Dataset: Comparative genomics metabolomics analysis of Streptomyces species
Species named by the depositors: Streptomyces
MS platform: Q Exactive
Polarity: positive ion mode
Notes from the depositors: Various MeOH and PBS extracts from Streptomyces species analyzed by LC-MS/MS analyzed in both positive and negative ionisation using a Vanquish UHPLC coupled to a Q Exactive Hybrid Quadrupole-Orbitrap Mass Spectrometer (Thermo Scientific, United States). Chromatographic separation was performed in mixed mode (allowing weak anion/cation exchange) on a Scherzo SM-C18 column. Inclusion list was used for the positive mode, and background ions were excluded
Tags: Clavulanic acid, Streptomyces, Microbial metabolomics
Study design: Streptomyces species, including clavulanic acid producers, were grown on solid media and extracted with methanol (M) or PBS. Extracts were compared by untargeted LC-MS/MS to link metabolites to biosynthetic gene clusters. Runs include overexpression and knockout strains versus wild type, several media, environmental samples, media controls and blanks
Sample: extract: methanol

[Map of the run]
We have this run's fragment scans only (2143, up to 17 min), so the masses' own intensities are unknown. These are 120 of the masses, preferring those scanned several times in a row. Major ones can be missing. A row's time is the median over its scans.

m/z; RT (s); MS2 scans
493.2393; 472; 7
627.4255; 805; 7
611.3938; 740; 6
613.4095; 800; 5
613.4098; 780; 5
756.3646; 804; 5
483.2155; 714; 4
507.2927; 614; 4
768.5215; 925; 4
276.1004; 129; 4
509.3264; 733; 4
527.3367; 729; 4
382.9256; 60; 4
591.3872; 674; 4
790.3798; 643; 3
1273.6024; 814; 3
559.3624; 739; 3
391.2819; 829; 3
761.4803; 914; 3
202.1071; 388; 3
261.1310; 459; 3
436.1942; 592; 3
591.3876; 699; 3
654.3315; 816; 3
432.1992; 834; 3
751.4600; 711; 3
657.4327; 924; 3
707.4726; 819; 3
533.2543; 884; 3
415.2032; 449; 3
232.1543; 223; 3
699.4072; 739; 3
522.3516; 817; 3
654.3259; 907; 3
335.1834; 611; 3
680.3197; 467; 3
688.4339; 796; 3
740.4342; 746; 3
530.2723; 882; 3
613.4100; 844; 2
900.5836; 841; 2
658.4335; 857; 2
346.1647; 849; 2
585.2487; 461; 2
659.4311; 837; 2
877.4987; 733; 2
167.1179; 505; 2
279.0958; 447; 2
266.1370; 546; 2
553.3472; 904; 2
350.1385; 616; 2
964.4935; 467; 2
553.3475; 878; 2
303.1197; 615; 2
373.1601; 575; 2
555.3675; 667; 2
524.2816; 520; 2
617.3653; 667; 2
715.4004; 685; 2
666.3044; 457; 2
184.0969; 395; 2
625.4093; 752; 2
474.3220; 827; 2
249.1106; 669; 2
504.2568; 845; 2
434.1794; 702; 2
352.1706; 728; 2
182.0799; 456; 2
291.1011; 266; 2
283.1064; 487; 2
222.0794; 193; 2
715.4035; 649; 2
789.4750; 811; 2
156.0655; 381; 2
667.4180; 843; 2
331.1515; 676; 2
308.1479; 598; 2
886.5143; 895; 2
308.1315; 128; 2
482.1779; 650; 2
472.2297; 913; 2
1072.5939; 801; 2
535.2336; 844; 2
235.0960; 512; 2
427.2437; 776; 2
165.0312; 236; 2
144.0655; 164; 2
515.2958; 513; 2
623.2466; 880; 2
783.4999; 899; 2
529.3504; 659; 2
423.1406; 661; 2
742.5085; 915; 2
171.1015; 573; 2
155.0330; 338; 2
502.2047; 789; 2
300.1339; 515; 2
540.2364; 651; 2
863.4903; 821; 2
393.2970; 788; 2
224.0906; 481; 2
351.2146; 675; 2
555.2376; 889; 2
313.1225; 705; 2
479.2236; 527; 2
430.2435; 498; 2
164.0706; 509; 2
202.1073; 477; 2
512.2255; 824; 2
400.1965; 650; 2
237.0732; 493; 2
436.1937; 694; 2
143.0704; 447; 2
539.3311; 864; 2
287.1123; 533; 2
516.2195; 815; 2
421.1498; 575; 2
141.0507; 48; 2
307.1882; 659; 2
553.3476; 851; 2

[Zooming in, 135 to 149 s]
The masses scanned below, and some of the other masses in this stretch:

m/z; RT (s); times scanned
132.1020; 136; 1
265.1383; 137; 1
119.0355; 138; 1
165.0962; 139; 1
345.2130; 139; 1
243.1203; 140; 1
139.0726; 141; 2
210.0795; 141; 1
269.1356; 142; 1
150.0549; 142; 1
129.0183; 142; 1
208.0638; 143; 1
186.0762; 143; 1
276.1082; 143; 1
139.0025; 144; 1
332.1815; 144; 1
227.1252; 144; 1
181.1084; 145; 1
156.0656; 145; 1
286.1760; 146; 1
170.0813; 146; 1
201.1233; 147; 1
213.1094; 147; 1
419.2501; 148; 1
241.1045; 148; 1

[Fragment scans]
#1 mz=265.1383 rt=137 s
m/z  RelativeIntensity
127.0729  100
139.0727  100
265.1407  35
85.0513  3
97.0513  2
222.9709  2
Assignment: Tentatively Nc1nc(N)nc(NCNc2nc(N)nc(N)n2)n1 or a related isomer (C7H12N12, [M+H]+). Confidence 0.51.
Possible structures for C7H12N12 [M+H]+ (probability): Nc1nc(N)nc(NCNc2nc(N)nc(N)n2)n1, p=42%; none of these, p=58%

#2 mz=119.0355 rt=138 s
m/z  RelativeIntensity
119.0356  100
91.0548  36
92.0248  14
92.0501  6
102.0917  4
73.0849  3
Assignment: Tentative composition C5H3N4+. This ion alone may not settle the call.

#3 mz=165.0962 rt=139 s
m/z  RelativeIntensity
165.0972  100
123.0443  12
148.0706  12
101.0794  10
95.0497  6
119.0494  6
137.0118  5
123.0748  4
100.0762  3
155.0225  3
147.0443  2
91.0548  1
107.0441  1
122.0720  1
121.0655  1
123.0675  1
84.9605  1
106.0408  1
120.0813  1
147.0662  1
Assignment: Tentative composition C7H10N5+. What was isolated is the M+1 isotope of that ion.

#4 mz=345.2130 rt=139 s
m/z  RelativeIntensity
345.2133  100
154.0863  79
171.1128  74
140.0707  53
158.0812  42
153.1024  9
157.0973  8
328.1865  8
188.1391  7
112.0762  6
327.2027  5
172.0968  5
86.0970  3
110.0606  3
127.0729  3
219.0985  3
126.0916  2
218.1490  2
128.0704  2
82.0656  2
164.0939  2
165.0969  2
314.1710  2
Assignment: C15H29N4O5+; most likely C15H28N4O5 as [M+H]+. No structure assigned. Confidence 0.86.
Peaks: 86.0970: C5H12N+; 112.0762: C6H10NO+; 140.0707: C7H10NO2+; 153.1024: C8H13N2O+; 154.0863: C8H12NO2+; 157.0973: C7H13N2O2+; 158.0812: C7H12NO3+; 171.1128: C8H15N2O2+; 172.0968: C8H14NO3+; 188.1391: C8H18N3O2+; 327.2027: C15H27N4O4+ loss of H2O; 328.1865: C15H26N3O5+ loss of NH3; 345.2133: C15H29N4O5+ precursor

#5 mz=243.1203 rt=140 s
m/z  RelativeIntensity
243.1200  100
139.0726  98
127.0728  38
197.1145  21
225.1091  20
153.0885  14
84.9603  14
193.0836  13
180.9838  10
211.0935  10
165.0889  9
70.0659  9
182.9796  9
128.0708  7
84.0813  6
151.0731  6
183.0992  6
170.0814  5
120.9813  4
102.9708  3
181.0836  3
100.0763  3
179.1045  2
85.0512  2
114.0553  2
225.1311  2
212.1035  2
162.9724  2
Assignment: Level 4: C8H14N6O3 | [M+H]+.
Peaks: 70.0659: C4H8N+; 84.0813: C5H10N+; 165.0889: C6H9N6+ loss of C2H6O3; 183.0992: C6H11N6O+ loss of C2H4O2; 193.0836: C7H9N6O+; 197.1145: C7H13N6O+ loss of CH2O2; 211.0935: C7H11N6O2+ loss of CH4O; 225.1091: C8H13N6O2+ loss of H2O; 243.1200: C8H15N6O3+ precursor

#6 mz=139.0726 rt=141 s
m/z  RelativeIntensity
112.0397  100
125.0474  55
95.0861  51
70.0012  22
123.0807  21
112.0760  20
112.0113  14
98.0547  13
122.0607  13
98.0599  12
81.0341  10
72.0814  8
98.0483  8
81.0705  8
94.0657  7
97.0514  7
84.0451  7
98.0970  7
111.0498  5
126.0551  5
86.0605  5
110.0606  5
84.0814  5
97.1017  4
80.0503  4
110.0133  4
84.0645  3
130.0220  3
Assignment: Small ions: 97.0514 C3H5N4+, 72.0814 C4H10N+. No formula scored well. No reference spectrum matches.

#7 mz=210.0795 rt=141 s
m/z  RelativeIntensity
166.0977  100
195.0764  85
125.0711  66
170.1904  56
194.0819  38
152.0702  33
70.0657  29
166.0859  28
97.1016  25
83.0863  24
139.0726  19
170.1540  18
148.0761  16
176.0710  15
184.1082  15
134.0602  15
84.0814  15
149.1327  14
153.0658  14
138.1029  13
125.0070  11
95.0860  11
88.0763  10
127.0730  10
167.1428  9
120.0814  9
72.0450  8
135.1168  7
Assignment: Ion formula C7H16NO4S+; adduct and structure open. This ion alone may not settle the call. Some main peaks are unassigned, so the spectrum may be mixed.

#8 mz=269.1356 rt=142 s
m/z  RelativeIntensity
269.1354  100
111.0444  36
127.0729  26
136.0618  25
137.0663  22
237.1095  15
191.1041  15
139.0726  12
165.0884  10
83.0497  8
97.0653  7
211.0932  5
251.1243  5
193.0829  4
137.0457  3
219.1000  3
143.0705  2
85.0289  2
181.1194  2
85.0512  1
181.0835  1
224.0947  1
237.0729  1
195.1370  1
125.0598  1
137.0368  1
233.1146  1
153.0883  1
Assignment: Precursor loses CH4O to 237.1095. Ranked ion formulas (unconfirmed): C10H17N6O3+ 0.79. Top candidate: [M+H]+ of C10H16N6O3. Assuming C10H17N6O3+: assigned ions: 237.1095 C9H13N6O2+, 219.1000 C9H11N6O+, 193.0829 C7H9N6O+, 191.1041 C8H11N6+, 181.1194 C7H13N6+, 165.0884 C6H9N6+, 137.0457 C5H5N4O+, 136.0618 C5H6N5+, 111.0444 C6H7O2+, 97.0653 C6H9O+, 85.0289 C4H5O2+, 83.0497 C5H7O+. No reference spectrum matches.

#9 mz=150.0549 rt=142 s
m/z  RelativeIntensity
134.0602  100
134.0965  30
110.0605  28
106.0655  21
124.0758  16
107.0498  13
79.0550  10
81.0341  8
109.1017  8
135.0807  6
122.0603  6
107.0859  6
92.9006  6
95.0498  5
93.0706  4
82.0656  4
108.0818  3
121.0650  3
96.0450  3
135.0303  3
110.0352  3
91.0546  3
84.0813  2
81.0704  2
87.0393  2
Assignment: Ion formula C8H8NO2+; adduct and structure open.

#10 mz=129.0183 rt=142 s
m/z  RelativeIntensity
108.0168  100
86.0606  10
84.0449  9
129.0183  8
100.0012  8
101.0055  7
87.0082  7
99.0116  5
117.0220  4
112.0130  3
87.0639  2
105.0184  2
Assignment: Tentative composition C5H5O4+. The call may need more than this one scan. Some main peaks are unassigned, so the spectrum may be mixed.

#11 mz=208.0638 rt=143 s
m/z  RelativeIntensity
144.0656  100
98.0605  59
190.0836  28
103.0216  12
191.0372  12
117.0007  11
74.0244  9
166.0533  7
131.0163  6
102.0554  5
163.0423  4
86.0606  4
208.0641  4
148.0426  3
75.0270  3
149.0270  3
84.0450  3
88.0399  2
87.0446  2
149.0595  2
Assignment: C7H14NO4S+; most likely C7H13NO4S as [M+H]+. No structure assigned. Confidence 0.94. Class: Carboxylic acids and derivatives.
Possible structures for C7H13NO4S [M+H]+ (probability): N-Acetylmethionine sulfoxide, CC(=O)NC(CCS(C)=O)C(=O)O, p=49%; none of these, p=51%
Peaks: 74.0244: C2H4NO2+; 98.0605: C5H8NO+; 102.0554: C4H8NO2+; 103.0216: C4H7OS+; 117.0007: C4H5O2S+ loss of C3H9NO2; 131.0163: C5H7O2S+ loss of C2H7NO2; 144.0656: C6H10NO3+ loss of CH4OS; 166.0533: C5H12NO3S+ loss of C2H2O; 191.0372: C7H11O4S+ loss of NH3; 208.0641: C7H14NO4S+ precursor

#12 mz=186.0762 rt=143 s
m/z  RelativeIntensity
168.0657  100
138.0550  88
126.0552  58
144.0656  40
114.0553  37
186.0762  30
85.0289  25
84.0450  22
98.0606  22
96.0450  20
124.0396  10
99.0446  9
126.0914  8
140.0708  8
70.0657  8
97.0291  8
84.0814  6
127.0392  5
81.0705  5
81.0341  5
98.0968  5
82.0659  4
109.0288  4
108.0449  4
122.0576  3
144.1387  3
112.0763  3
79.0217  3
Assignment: Ion formula C8H12NO4+; adduct and structure open. Confidence 1.00.
Peaks: 70.0657: C4H8N+; 81.0341: C5H5O+; 81.0705: C6H9+; 82.0659: C5H8N+; 84.0450: C4H6NO+; 84.0814: C5H10N+; 85.0289: C4H5O2+; 96.0450: C5H6NO+ loss of C3H6O3; 97.0291: C5H5O2+ loss of C3H7NO2; 98.0606: C5H8NO+ loss of C3H4O3; 98.0968: C6H12N+ loss of C2O4; 99.0446: C5H7O2+ loss of C3H5NO2; 109.0288: C6H5O2+ loss of C2H7NO2; 114.0553: C5H8NO2+ loss of C3H4O2; 124.0396: C6H6NO2+ loss of C2H6O2; 126.0552: C6H8NO2+ loss of C2H4O2; 127.0392: C6H7O3+ loss of C2H5NO; 138.0550: C7H8NO2+ loss of CH4O2; 140.0708: C7H10NO2+ loss of CH2O2; 144.0656: C6H10NO3+ loss of C2H2O; 168.0657: C8H10NO3+ loss of H2O; 186.0762: C8H12NO4+ precursor

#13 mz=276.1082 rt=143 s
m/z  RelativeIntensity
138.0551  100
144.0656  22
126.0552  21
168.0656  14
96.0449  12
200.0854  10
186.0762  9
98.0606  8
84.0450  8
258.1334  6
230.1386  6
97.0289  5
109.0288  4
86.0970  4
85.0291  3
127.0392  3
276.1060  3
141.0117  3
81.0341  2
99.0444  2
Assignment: Likely N-Acetylmuramic Acid, CC(=O)NC1C(O)OC(CO)C(O)C1OC(C)C(=O)O (C11H19NO8, [M+H-H2O]+). Confidence 0.76. Class: Organooxygen compounds.
Possible structures (probability): N-Acetylmuramic Acid, CC(=O)NC1C(O)OC(CO)C(O)C1OC(C)C(=O)O as [M+H-H2O]+, p=76%; CC(O)=NC1C2OCC(O2)C(O)C1OC(C)C(=O)O as [M+H]+, p=13%; none of these, p=11%
Peaks: 84.0450: C4H6NO+; 96.0449: C5H6NO+; 97.0289: C5H5O2+; 98.0606: C5H8NO+; 109.0288: C6H5O2+; 126.0552: C6H8NO2+; 138.0551: C7H8NO2+; 144.0656: C6H10NO3+; 168.0656: C8H10NO3+; 186.0762: C8H12NO4+ loss of C3H6O3; 276.1060: C11H18NO7+ precursor

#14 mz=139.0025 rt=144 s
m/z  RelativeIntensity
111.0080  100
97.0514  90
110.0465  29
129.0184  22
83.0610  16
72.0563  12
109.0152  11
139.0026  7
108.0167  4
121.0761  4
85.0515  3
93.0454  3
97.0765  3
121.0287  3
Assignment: Ion formula C6H3O4+; adduct and structure open.

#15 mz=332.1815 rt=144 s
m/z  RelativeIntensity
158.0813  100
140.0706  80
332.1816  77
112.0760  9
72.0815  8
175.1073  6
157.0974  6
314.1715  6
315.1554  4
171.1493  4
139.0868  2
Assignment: Ion formula C14H26N3O6+; adduct and structure open. Confidence 1.00.
Peaks: 72.0815: C4H10N+; 112.0760: C6H10NO+; 140.0706: C7H10NO2+; 157.0974: C7H13N2O2+; 158.0813: C7H12NO3+; 175.1073: C7H15N2O3+; 314.1715: C14H24N3O5+ loss of H2O; 315.1554: C14H23N2O6+ loss of NH3; 332.1816: C14H26N3O6+ precursor

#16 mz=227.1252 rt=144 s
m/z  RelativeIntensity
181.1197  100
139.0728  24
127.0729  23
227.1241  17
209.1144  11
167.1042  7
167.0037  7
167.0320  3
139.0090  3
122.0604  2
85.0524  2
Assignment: C8H15N6O2+; most likely C8H14N6O2 as [M+H]+. No structure assigned. Confidence 0.95. Class: Carboxylic acids and derivatives.
Possible structures for C8H14N6O2 [M+H]+ (probability): CC(C)C(Nc1nc(N)nc(N)n1)C(=O)O (in silico), p=6%; CCCC(Nc1nc(N)nc(N)n1)C(=O)O (in silico), p=4%; none of these, p=90%
Peaks: 167.1042: C6H11N6+ loss of C2H4O2; 181.1197: C7H13N6+ loss of CH2O2; 209.1144: C8H13N6O+ loss of H2O; 227.1241: C8H15N6O2+ precursor

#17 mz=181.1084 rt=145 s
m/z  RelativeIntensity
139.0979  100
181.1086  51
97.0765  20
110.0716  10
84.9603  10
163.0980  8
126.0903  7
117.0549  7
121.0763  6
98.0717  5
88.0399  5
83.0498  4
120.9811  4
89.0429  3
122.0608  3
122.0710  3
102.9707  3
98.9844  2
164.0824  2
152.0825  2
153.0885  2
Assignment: Ion formula C8H13N4O+; adduct and structure open. Confidence 1.00.
Peaks: 83.0498: C5H7O+ loss of C3H6N4; 97.0765: C5H9N2+ loss of C3H4N2O; 98.0717: C4H8N3+ loss of C4H5NO; 110.0716: C5H8N3+ loss of C3H5NO; 121.0763: C7H9N2+ loss of CH4N2O; 139.0979: C6H11N4+ loss of C2H2O; 163.0980: C8H11N4+ loss of H2O; 181.1086: C8H13N4O+ precursor

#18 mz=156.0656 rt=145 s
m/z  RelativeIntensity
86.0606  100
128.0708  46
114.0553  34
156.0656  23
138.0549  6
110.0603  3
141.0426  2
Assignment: Ion formula C7H10NO3+; adduct and structure open. Confidence 1.00.
Peaks: 86.0606: C4H8NO+ loss of C3H2O2; 114.0553: C5H8NO2+ loss of C2H2O; 128.0708: C6H10NO2+ loss of CO; 138.0549: C7H8NO2+ loss of H2O; 156.0656: C7H10NO3+ precursor

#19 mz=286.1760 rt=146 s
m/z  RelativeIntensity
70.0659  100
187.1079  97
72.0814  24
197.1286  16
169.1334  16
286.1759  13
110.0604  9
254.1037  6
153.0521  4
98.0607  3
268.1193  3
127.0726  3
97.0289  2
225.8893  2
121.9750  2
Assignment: C13H24N3O4+; most likely C13H23N3O4 as [M+H]+. No structure assigned. Confidence 0.99.
Possible structures for C13H23N3O4 [M+H]+ (probability): Val-Pro-Ala, CC(NC(=O)C1CCCN1C(=O)C(N)C(C)C)C(=O)O, p=46%; none of these, p=54%
Peaks: 70.0659: C4H8N+; 72.0814: C4H10N+; 110.0604: C6H8NO+; 169.1334: C9H17N2O+; 187.1079: C8H15N2O3+ loss of C5H9NO; 197.1286: C10H17N2O2+ loss of C3H7NO2; 286.1759: C13H24N3O4+ precursor

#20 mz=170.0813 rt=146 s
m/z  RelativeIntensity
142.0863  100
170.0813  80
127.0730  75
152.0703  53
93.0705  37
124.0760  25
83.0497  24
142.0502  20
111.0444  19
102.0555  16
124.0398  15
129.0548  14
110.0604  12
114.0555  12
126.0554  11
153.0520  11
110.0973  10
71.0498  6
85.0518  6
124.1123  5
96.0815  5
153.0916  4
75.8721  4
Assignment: Ion formula C8H12NO3+; adduct and structure open. Confidence 0.95.
Peaks: 71.0498: C4H7O+ loss of C4H5NO2; 83.0497: C5H7O+ loss of C3H5NO2; 93.0705: C7H9+ loss of CH3NO3; 96.0815: C6H10N+ loss of C2H2O3; 102.0555: C4H8NO2+ loss of C4H4O; 110.0604: C6H8NO+ loss of C2H4O2; 111.0444: C6H7O2+ loss of C2H5NO; 114.0555: C5H8NO2+ loss of C3H4O; 124.0398: C6H6NO2+ loss of C2H6O; 124.0760: C7H10NO+ loss of CH2O2; 126.0554: C6H8NO2+ loss of C2H4O; 129.0548: C6H9O3+ loss of C2H3N; 142.0502: C6H8NO3+ loss of C2H4; 142.0863: C7H12NO2+ loss of CO; 152.0703: C8H10NO2+ loss of H2O; 170.0813: C8H12NO3+ precursor

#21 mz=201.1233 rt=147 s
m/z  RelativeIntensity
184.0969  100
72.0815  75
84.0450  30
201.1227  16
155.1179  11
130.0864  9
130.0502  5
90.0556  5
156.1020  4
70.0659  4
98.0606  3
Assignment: C9H17N2O3+; most likely C9H16N2O3 as [M+H]+. No structure assigned. Confidence 0.75. Class: Carboxylic acids and derivatives.
Possible structures for C9H16N2O3 [M+H]+ (probability): 2-amino-5-oxo-5-pyrrolidin-1-ylpentanoic acid, NC(CCC(=O)N1CCCC1)C(=O)O (in silico), p=19%; none of these, p=81%
Peaks: 72.0815: C4H10N+; 84.0450: C4H6NO+; 90.0556: C3H8NO2+; 130.0502: C5H8NO3+ loss of C4H9N; 130.0864: C6H12NO2+ loss of C3H5NO; 155.1179: C8H15N2O+ loss of CH2O2; 156.1020: C8H14NO2+ loss of CH3NO; 184.0969: C9H14NO3+ loss of NH3; 201.1227: C9H17N2O3+ precursor

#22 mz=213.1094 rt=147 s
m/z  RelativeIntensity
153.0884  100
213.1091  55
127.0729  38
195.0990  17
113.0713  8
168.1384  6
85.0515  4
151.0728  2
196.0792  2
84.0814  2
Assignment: Tentative composition C7H13N6O2+. Confidence 0.81.
Peaks: 113.0713: C5H9N2O+; 195.0990: C7H11N6O+ loss of H2O; 213.1091: C7H13N6O2+ precursor

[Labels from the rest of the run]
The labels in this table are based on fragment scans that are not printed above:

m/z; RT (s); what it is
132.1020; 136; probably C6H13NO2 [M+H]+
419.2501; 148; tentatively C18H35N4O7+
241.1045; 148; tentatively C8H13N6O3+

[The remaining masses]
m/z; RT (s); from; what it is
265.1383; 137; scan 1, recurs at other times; tentatively Nc1nc(N)nc(NCNc2nc(N)nc(N)n2)n1 or an isomer, C7H12N12 [M+H]+, usually a lab contaminant (perhaps background, or a peak's tail)
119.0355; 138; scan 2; tentatively C5H3N4+
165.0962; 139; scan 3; perhaps an isotope peak of C7H10N5+
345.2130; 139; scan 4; probably C15H28N4O5 [M+H]+
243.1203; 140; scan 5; probably C8H14N6O3 [M+H]+
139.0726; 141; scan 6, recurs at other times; not assigned (perhaps background, or a peak's tail)
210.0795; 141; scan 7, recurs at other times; probably C7H16NO4S+ (the spectrum may be mixed) (perhaps background, or a peak's tail)
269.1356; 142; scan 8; not assigned
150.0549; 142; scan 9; probably C8H8NO2+
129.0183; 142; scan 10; tentatively C5H5O4+ (the spectrum may be mixed)
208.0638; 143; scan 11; probably C7H13NO4S [M+H]+
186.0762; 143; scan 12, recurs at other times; C8H12NO4+ (perhaps background, or a peak's tail)
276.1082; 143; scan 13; likely N-Acetylmuramic Acid, C11H19NO8 [M+H-H2O]+
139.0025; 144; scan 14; probably C6H3O4+
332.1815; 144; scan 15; C14H26N3O6+
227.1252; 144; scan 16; probably C8H14N6O2 [M+H]+
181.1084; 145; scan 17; C8H13N4O+
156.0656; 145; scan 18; C7H10NO3+
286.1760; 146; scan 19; probably C13H23N3O4 [M+H]+
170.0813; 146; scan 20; C8H12NO3+
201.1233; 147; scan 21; probably C9H16N2O3 [M+H]+
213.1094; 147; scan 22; tentatively C7H13N6O2+